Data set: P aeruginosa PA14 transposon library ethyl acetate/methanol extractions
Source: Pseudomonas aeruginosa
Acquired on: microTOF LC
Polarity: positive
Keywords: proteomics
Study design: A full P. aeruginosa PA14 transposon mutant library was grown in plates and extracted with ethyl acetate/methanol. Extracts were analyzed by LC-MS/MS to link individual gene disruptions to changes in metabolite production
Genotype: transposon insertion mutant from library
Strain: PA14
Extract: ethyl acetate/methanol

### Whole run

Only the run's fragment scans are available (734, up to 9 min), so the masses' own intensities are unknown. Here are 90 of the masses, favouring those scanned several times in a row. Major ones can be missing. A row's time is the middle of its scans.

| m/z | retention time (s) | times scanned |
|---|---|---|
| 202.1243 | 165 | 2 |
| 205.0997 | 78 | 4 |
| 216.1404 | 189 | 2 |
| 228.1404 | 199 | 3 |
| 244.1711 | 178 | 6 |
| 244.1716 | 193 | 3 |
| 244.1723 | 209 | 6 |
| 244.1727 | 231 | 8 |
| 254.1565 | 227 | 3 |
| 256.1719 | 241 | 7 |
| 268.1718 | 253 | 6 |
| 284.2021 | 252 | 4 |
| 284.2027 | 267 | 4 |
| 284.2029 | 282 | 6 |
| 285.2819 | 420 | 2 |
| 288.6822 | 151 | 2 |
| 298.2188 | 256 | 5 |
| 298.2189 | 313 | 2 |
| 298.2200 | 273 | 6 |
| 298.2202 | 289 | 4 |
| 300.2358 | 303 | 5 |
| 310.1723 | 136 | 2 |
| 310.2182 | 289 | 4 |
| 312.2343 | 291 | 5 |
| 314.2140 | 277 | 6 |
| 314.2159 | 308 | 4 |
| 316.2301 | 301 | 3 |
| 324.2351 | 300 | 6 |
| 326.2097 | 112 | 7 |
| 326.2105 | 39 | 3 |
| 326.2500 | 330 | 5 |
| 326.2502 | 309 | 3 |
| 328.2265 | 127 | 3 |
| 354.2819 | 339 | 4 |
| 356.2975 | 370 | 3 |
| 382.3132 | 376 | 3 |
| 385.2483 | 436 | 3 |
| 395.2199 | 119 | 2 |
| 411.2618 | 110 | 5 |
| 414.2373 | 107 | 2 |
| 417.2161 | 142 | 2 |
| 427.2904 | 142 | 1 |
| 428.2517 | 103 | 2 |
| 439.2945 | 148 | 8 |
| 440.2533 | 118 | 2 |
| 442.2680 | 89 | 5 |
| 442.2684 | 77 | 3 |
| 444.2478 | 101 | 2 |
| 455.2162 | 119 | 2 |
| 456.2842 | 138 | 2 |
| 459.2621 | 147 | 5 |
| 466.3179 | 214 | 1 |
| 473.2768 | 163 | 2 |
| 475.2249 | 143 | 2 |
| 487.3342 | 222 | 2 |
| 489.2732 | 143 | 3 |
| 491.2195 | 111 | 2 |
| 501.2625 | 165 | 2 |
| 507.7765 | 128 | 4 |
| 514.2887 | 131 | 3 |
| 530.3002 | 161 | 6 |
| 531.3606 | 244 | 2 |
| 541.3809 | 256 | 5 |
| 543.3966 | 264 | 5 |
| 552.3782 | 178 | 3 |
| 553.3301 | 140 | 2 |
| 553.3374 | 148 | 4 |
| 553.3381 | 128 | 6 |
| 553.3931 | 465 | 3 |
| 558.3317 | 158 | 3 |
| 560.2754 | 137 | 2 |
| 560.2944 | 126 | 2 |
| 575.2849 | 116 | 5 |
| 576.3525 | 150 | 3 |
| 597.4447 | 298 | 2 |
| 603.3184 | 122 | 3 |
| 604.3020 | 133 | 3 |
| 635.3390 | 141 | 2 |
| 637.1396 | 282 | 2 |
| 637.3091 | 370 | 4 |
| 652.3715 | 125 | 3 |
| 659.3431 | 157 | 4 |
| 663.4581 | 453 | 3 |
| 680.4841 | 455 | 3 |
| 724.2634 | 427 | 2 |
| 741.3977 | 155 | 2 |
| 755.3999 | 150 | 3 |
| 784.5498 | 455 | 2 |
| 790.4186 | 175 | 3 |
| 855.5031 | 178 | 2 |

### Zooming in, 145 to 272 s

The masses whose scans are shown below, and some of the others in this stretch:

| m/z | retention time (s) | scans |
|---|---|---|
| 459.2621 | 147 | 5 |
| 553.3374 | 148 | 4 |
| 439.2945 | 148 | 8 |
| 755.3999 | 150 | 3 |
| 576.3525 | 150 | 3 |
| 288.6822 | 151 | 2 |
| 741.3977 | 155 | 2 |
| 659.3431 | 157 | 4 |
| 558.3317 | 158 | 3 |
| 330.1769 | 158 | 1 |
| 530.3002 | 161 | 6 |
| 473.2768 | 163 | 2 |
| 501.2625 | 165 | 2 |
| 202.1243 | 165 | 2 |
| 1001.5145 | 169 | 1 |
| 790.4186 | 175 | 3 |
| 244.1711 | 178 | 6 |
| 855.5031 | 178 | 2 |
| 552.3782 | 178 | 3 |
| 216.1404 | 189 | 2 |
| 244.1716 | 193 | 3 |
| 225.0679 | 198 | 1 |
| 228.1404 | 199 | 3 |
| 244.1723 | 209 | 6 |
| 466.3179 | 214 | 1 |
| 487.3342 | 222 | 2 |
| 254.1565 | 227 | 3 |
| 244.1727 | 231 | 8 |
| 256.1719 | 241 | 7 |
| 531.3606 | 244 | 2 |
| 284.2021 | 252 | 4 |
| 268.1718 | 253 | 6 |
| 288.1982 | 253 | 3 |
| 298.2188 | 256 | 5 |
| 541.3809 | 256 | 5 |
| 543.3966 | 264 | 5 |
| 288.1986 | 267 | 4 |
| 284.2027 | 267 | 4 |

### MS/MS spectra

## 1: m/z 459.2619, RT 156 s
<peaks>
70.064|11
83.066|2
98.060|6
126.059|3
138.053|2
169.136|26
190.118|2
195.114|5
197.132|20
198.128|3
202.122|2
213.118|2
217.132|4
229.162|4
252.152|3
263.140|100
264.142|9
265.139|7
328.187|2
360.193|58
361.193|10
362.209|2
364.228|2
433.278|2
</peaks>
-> Likely formula C24H34N4O5 ([M+H]+, ion C24H35N4O5+). Confidence 0.97.
Structure candidates for C24H34N4O5 [M+H]+, most likely first:
CC(C)C(N)C(=O)N1CCCC1C(=O)N1CCCC1C(=O)NC(Cc1ccccc1)C(=O)O (in silico): 23%
other: 77%
Fragment ions:
m/z 360.193 C19H26N3O4+ (C5H9NO lost)
m/z 197.132 C15H17+
m/z 195.114 C10H15N2O2+
m/z 98.060 C5H8NO+
m/z 70.064 C4H8N+

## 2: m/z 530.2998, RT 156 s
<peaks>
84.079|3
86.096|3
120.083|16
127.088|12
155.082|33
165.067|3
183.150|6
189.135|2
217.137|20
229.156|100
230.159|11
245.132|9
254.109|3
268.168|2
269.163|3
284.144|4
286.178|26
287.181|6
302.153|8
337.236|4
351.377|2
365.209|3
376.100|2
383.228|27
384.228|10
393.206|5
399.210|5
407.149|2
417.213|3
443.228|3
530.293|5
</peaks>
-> Likely formula C27H39N5O6 ([M+H]+, ion C27H40N5O6+). Confidence 0.97.
Fragment ions:
m/z 530.293 C27H40N5O6+ precursor
m/z 383.228 C18H31N4O5+ (C9H9NO lost)
m/z 302.153 C16H20N3O3+
m/z 245.132 C19H17+
m/z 229.156 C11H21N2O3+
m/z 183.150 C10H19N2O+
m/z 155.082 C7H11N2O2+
m/z 127.088 C6H11N2O+
m/z 120.083 C8H10N+

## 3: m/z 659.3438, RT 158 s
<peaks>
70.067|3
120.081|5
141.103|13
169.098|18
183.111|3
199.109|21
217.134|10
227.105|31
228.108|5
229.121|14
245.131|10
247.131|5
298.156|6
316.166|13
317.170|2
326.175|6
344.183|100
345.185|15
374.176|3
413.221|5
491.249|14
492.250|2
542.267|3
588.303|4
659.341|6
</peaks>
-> Likely formula C32H46N6O9 ([M+H]+, ion C32H47N6O9+). Confidence 0.99.
Structure candidates for C32H46N6O9 [M+H]+, most likely first:
CC(N)C(=O)N1CCCC1C(=O)NC(Cc1ccccc1)C(=O)N1CCCC1C(=O)NC(CCC(=O)O)C(=O)NC(C(=O)O)C(C)C (in silico): 22%
other: 78%
Fragment ions:
m/z 659.341 C32H47N6O9+ precursor
m/z 588.303 C29H42N5O8+ (C3H5NO lost)
m/z 245.131 C19H17+
m/z 217.134 C13H17N2O+
m/z 169.098 C8H13N2O2+
m/z 141.103 C7H13N2O+
m/z 120.081 C8H10N+

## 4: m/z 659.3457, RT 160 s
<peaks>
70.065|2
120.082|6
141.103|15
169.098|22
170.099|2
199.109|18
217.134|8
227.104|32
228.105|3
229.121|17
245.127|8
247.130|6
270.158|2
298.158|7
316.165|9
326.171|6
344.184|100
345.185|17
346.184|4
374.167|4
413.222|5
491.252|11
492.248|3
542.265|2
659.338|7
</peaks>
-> Likely formula C32H46N6O9 ([M+H]+, ion C32H47N6O9+). Confidence 0.99.
Structure candidates for C32H46N6O9 [M+H]+, most likely first:
CC(N)C(=O)N1CCCC1C(=O)NC(Cc1ccccc1)C(=O)N1CCCC1C(=O)NC(CCC(=O)O)C(=O)NC(C(=O)O)C(C)C (in silico): 22%
other: 78%
Fragment ions:
m/z 659.338 C32H47N6O9+ precursor
m/z 316.165 C17H22N3O3+
m/z 217.134 C13H17N2O+
m/z 199.109 C9H15N2O3+
m/z 169.098 C8H13N2O2+
m/z 141.103 C7H13N2O+
m/z 120.082 C8H10N+

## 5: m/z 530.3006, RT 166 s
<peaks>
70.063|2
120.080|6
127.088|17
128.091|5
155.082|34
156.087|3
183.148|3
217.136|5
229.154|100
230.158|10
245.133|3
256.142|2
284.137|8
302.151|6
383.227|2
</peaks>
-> Likely formula C27H39N5O6 ([M+H]+, ion C27H40N5O6+). Confidence 0.99. Class: Polypeptides.
Structure candidates for C27H39N5O6 [M+H]+, most likely first:
CCC(C)C(NC(=O)C1CCCN1C(=O)C(Cc1ccccc1)NC(=O)C1CCCN1C(=O)CN)C(=O)O: 49%
CC(C)CC(NC(=O)C1CCCN1C(=O)C(Cc1ccccc1)NC(=O)C1CCCN1C(=O)CN)C(=O)O: 21%
other: 30%
Fragment ions:
m/z 302.151 C16H20N3O3+
m/z 229.154 C11H21N2O3+
m/z 155.082 C7H11N2O2+
m/z 127.088 C6H11N2O+
m/z 120.080 C8H10N+

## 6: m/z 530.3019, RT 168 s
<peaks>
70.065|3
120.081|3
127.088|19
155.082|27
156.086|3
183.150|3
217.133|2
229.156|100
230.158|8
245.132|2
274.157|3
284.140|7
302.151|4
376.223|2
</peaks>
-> Likely formula C27H39N5O6 ([M+H]+, ion C27H40N5O6+). Confidence 0.99.
Structure candidates for C27H39N5O6 [M+H]+, most likely first:
CCC(C)C(NC(=O)C1CCCN1C(=O)C(Cc1ccccc1)NC(=O)C1CCCN1C(=O)CN)C(=O)O: 49%
CC(C)CC(NC(=O)C1CCCN1C(=O)C(Cc1ccccc1)NC(=O)C1CCCN1C(=O)CN)C(=O)O: 21%
other: 30%
Fragment ions:
m/z 155.082 C7H11N2O2+
m/z 127.088 C6H11N2O+

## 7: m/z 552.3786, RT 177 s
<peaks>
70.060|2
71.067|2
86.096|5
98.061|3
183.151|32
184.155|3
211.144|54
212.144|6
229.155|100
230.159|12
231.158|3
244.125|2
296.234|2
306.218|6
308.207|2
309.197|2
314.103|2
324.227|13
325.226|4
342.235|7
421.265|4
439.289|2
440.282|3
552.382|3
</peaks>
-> Likely formula C28H49N5O6 ([M+H]+, ion C28H50N5O6+). Confidence 0.96.
Structure candidates for C28H49N5O6 [M+H]+, most likely first:
CC(C)CC(N)C(=O)N1CCCC1C(=O)NC(CC(C)C)C(=O)N1CCCC1C(=O)NC(CC(C)C)C(=O)O: 33%
CCC(C)C(N)C(=O)N1CCCC1C(=O)NC(C(=O)N1CCCC1C(=O)NC(C(=O)O)C(C)CC)C(C)CC (in silico): 10%
other: 57%
Fragment ions:
m/z 552.382 C28H50N5O6+ precursor
m/z 421.265 C23H37N2O5+ (C5H13N3O lost)
m/z 325.226 C16H29N4O3+
m/z 306.218 C17H28N3O2+
m/z 229.155 C11H21N2O3+
m/z 212.144 C15H18N+
m/z 211.144 C11H19N2O2+
m/z 183.151 C10H19N2O+
m/z 86.096 C5H12N+

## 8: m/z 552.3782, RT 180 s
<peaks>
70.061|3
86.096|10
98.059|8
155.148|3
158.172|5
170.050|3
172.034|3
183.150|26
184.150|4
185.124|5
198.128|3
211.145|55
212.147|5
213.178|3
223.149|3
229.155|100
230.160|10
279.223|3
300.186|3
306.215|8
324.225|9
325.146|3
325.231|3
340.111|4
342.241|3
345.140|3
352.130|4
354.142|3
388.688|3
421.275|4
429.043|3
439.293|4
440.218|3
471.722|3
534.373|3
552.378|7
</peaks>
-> Likely formula C28H49N5O6 ([M+H]+, ion C28H50N5O6+). Confidence 0.95.
Structure candidates for C28H49N5O6 [M+H]+, most likely first:
CC(C)CC(N)C(=O)N1CCCC1C(=O)NC(CC(C)C)C(=O)N1CCCC1C(=O)NC(CC(C)C)C(=O)O: 33%
CCC(C)C(N)C(=O)N1CCCC1C(=O)NC(C(=O)N1CCCC1C(=O)NC(C(=O)O)C(C)CC)C(C)CC (in silico): 10%
other: 57%
Fragment ions:
m/z 552.378 C28H50N5O6+ precursor
m/z 229.155 C11H21N2O3+
m/z 211.145 C11H19N2O2+
m/z 183.150 C10H19N2O+
m/z 86.096 C5H12N+

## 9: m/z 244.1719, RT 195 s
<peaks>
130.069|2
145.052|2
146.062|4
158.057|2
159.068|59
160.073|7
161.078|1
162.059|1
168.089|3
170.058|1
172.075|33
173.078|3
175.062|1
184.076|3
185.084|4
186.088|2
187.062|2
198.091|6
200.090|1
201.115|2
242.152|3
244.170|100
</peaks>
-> [M+H]+ of C16H21NO: HHQ, CCCCCCCc1cc(=O)c2ccccc2[nH]1. Confidence 0.96.
Structure candidates for C16H21NO [M+H]+, most likely first:
HHQ, CCCCCCCc1cc(=O)c2ccccc2[nH]1: 96%
other: 4%
Fragment ions:
m/z 244.170 C16H22NO+ precursor
m/z 172.075 C11H10NO+ (C5H12 lost)

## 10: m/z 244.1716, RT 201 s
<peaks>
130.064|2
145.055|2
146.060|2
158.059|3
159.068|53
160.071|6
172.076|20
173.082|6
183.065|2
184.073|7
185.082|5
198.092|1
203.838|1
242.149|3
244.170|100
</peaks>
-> [M+H]+ of C16H21NO: HHQ, CCCCCCCc1cc(=O)c2ccccc2[nH]1. Confidence 0.96.
Structure candidates for C16H21NO [M+H]+, most likely first:
HHQ, CCCCCCCc1cc(=O)c2ccccc2[nH]1: 96%
other: 4%
Fragment ions:
m/z 244.170 C16H22NO+ precursor
m/z 172.076 C11H10NO+ (C5H12 lost)
m/z 158.059 C10H8NO+ (C6H14 lost)

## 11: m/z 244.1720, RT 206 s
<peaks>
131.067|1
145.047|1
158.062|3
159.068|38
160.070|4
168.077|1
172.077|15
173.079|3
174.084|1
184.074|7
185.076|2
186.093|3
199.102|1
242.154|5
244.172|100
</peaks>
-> [M+H]+ of C16H21NO: HHQ, CCCCCCCc1cc(=O)c2ccccc2[nH]1. Confidence 0.96. Class: Quinolines and derivatives.
Structure candidates for C16H21NO [M+H]+, most likely first:
HHQ, CCCCCCCc1cc(=O)c2ccccc2[nH]1: 96%
other: 4%
Fragment ions:
m/z 244.172 C16H22NO+ precursor
m/z 186.093 C12H12NO+ (C4H10 lost)
m/z 172.077 C11H10NO+ (C5H12 lost)
m/z 158.062 C10H8NO+ (C6H14 lost)

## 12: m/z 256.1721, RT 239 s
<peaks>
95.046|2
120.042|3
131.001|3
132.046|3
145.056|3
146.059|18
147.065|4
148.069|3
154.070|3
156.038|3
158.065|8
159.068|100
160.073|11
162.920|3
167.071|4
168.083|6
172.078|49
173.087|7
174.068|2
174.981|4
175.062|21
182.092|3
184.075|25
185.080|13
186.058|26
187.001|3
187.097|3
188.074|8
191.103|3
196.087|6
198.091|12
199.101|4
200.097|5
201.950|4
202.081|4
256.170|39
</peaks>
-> Composition C17H22NO+; not identified further. Confidence 1.00.
Fragment ions:
m/z 256.170 C17H22NO+ precursor
m/z 198.091 C13H12NO+ (C4H10 lost)
m/z 184.075 C12H10NO+ (C5H12 lost)
m/z 146.059 C9H8NO+ (C8H14 lost)

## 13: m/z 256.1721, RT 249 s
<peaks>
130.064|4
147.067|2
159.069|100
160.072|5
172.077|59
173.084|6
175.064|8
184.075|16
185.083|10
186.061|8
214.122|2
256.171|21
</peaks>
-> Composition C17H22NO+; not identified further. Confidence 1.00.
Fragment ions:
m/z 256.171 C17H22NO+ precursor
m/z 184.075 C12H10NO+ (C5H12 lost)
m/z 172.077 C11H10NO+ (C6H12 lost)
m/z 130.064 C9H8N+ (C8H14O lost)

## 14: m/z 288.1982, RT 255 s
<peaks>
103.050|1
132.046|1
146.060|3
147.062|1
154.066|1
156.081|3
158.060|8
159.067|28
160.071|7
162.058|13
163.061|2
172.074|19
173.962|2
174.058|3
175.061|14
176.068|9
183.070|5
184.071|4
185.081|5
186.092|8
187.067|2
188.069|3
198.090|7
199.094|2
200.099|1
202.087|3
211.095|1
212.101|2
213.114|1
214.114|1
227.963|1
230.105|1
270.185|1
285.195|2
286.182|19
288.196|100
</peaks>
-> Composition C18H26NO2+; not identified further. Confidence 1.00. Class: Quinolines and derivatives.
Fragment ions:
m/z 288.196 C18H26NO2+ precursor
m/z 270.185 C18H24NO+ (H2O lost)
m/z 202.087 C12H12NO2+ (C6H14 lost)
m/z 188.069 C11H10NO2+ (C7H16 lost)
m/z 186.092 C12H12NO+ (C6H14O lost)
m/z 172.074 C11H10NO+ (C7H16O lost)
m/z 158.060 C10H8NO+ (C8H18O lost)
m/z 156.081 C11H10N+ (C7H16O2 lost)
m/z 154.066 C11H8N+
m/z 146.060 C9H8NO+ (C9H18O lost)
m/z 132.046 C8H6NO+ (C10H20O lost)

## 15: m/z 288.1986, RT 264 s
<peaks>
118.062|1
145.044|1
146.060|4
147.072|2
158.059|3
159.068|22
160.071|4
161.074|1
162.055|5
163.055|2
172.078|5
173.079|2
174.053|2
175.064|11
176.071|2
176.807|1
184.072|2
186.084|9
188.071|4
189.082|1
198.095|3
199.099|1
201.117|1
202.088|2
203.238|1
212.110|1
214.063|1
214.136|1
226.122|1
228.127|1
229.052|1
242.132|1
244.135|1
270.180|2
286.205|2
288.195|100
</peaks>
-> Composition C18H26NO2+; not identified further. Confidence 1.00. Class: Quinolines and derivatives.
Fragment ions:
m/z 288.195 C18H26NO2+ precursor
m/z 202.088 C12H12NO2+ (C6H14 lost)
m/z 188.071 C11H10NO2+ (C7H16 lost)
m/z 176.071 C10H10NO2+ (C8H16 lost)
m/z 172.078 C11H10NO+ (C7H16O lost)
m/z 162.055 C9H8NO2+ (C9H18 lost)
m/z 158.059 C10H8NO+ (C8H18O lost)
m/z 146.060 C9H8NO+ (C9H18O lost)

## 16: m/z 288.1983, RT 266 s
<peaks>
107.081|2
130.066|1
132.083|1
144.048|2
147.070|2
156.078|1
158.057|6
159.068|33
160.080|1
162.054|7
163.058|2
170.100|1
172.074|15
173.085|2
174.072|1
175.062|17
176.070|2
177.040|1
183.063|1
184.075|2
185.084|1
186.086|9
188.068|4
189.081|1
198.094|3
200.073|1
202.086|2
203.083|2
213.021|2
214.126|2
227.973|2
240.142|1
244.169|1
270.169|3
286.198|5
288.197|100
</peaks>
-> Composition C18H26NO2+; not identified further. Confidence 1.00.
Fragment ions:
m/z 288.197 C18H26NO2+ precursor
m/z 202.086 C12H12NO2+ (C6H14 lost)
m/z 176.070 C10H10NO2+ (C8H16 lost)
m/z 172.074 C11H10NO+ (C7H16O lost)
m/z 162.054 C9H8NO2+ (C9H18 lost)

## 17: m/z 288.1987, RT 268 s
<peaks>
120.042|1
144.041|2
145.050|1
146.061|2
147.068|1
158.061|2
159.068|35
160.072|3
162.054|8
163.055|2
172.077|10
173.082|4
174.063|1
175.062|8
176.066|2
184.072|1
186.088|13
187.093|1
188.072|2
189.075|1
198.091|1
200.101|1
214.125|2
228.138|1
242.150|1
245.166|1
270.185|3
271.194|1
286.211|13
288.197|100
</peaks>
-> Composition C18H26NO2+; not identified further. Confidence 1.00.
Fragment ions:
m/z 288.197 C18H26NO2+ precursor
m/z 270.185 C18H24NO+ (H2O lost)
m/z 188.072 C11H10NO2+ (C7H16 lost)
m/z 172.077 C11H10NO+ (C7H16O lost)
m/z 162.054 C9H8NO2+ (C9H18 lost)
m/z 158.061 C10H8NO+ (C8H18O lost)
m/z 146.061 C9H8NO+ (C9H18O lost)

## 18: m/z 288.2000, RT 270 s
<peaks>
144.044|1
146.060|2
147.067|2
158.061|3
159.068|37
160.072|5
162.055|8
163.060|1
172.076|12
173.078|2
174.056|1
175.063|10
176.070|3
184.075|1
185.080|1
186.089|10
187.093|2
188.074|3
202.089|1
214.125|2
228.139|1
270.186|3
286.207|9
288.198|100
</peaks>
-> Composition C18H26NO2+; not identified further. Confidence 1.00. Class: Quinolines and derivatives.
Fragment ions:
m/z 288.198 C18H26NO2+ precursor
m/z 270.186 C18H24NO+ (H2O lost)
m/z 176.070 C10H10NO2+ (C8H16 lost)
m/z 172.076 C11H10NO+ (C7H16O lost)
m/z 162.055 C9H8NO2+ (C9H18 lost)
m/z 158.061 C10H8NO+ (C8H18O lost)
m/z 146.060 C9H8NO+ (C9H18O lost)

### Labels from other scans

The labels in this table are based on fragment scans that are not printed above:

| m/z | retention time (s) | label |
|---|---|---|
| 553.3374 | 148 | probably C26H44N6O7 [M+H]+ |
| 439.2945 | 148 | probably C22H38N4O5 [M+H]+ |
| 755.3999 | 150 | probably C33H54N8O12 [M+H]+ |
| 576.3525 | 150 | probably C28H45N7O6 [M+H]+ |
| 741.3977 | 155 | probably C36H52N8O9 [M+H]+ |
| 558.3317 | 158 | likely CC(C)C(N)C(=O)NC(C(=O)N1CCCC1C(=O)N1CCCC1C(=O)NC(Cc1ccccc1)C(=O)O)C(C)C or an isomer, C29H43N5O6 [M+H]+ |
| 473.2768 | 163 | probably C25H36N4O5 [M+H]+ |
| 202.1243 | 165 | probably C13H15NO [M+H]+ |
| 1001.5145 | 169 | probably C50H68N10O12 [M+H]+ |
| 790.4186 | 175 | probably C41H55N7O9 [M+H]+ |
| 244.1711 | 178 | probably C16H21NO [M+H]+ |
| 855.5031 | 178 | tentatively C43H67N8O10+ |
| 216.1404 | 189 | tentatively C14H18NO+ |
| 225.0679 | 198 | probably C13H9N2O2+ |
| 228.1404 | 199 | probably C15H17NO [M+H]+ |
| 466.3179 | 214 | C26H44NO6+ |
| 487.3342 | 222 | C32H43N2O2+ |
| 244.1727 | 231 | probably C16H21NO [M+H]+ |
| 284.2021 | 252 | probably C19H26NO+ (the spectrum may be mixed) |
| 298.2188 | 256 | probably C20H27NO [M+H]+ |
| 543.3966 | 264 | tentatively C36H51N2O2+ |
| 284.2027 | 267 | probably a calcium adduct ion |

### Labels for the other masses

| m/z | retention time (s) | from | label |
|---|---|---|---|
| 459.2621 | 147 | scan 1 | probably C24H34N4O5 [M+H]+ |
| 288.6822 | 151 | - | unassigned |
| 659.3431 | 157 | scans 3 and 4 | probably C32H46N6O9 [M+H]+ |
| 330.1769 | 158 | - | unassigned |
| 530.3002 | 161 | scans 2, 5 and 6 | probably C27H39N5O6 [M+H]+ |
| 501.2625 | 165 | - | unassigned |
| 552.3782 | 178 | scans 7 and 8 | probably C28H49N5O6 [M+H]+ |
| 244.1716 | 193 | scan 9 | HHQ, C16H21NO [M+H]+ |
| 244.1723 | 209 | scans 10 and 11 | HHQ, C16H21NO [M+H]+ |
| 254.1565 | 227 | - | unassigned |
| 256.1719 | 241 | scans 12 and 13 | C17H22NO+ |
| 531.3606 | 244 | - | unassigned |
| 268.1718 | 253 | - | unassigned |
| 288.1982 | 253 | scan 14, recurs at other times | C18H26NO2+ (perhaps background, or a peak's tail) |
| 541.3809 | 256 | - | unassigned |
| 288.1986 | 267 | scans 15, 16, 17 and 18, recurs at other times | C18H26NO2+ (perhaps background, or a peak's tail) |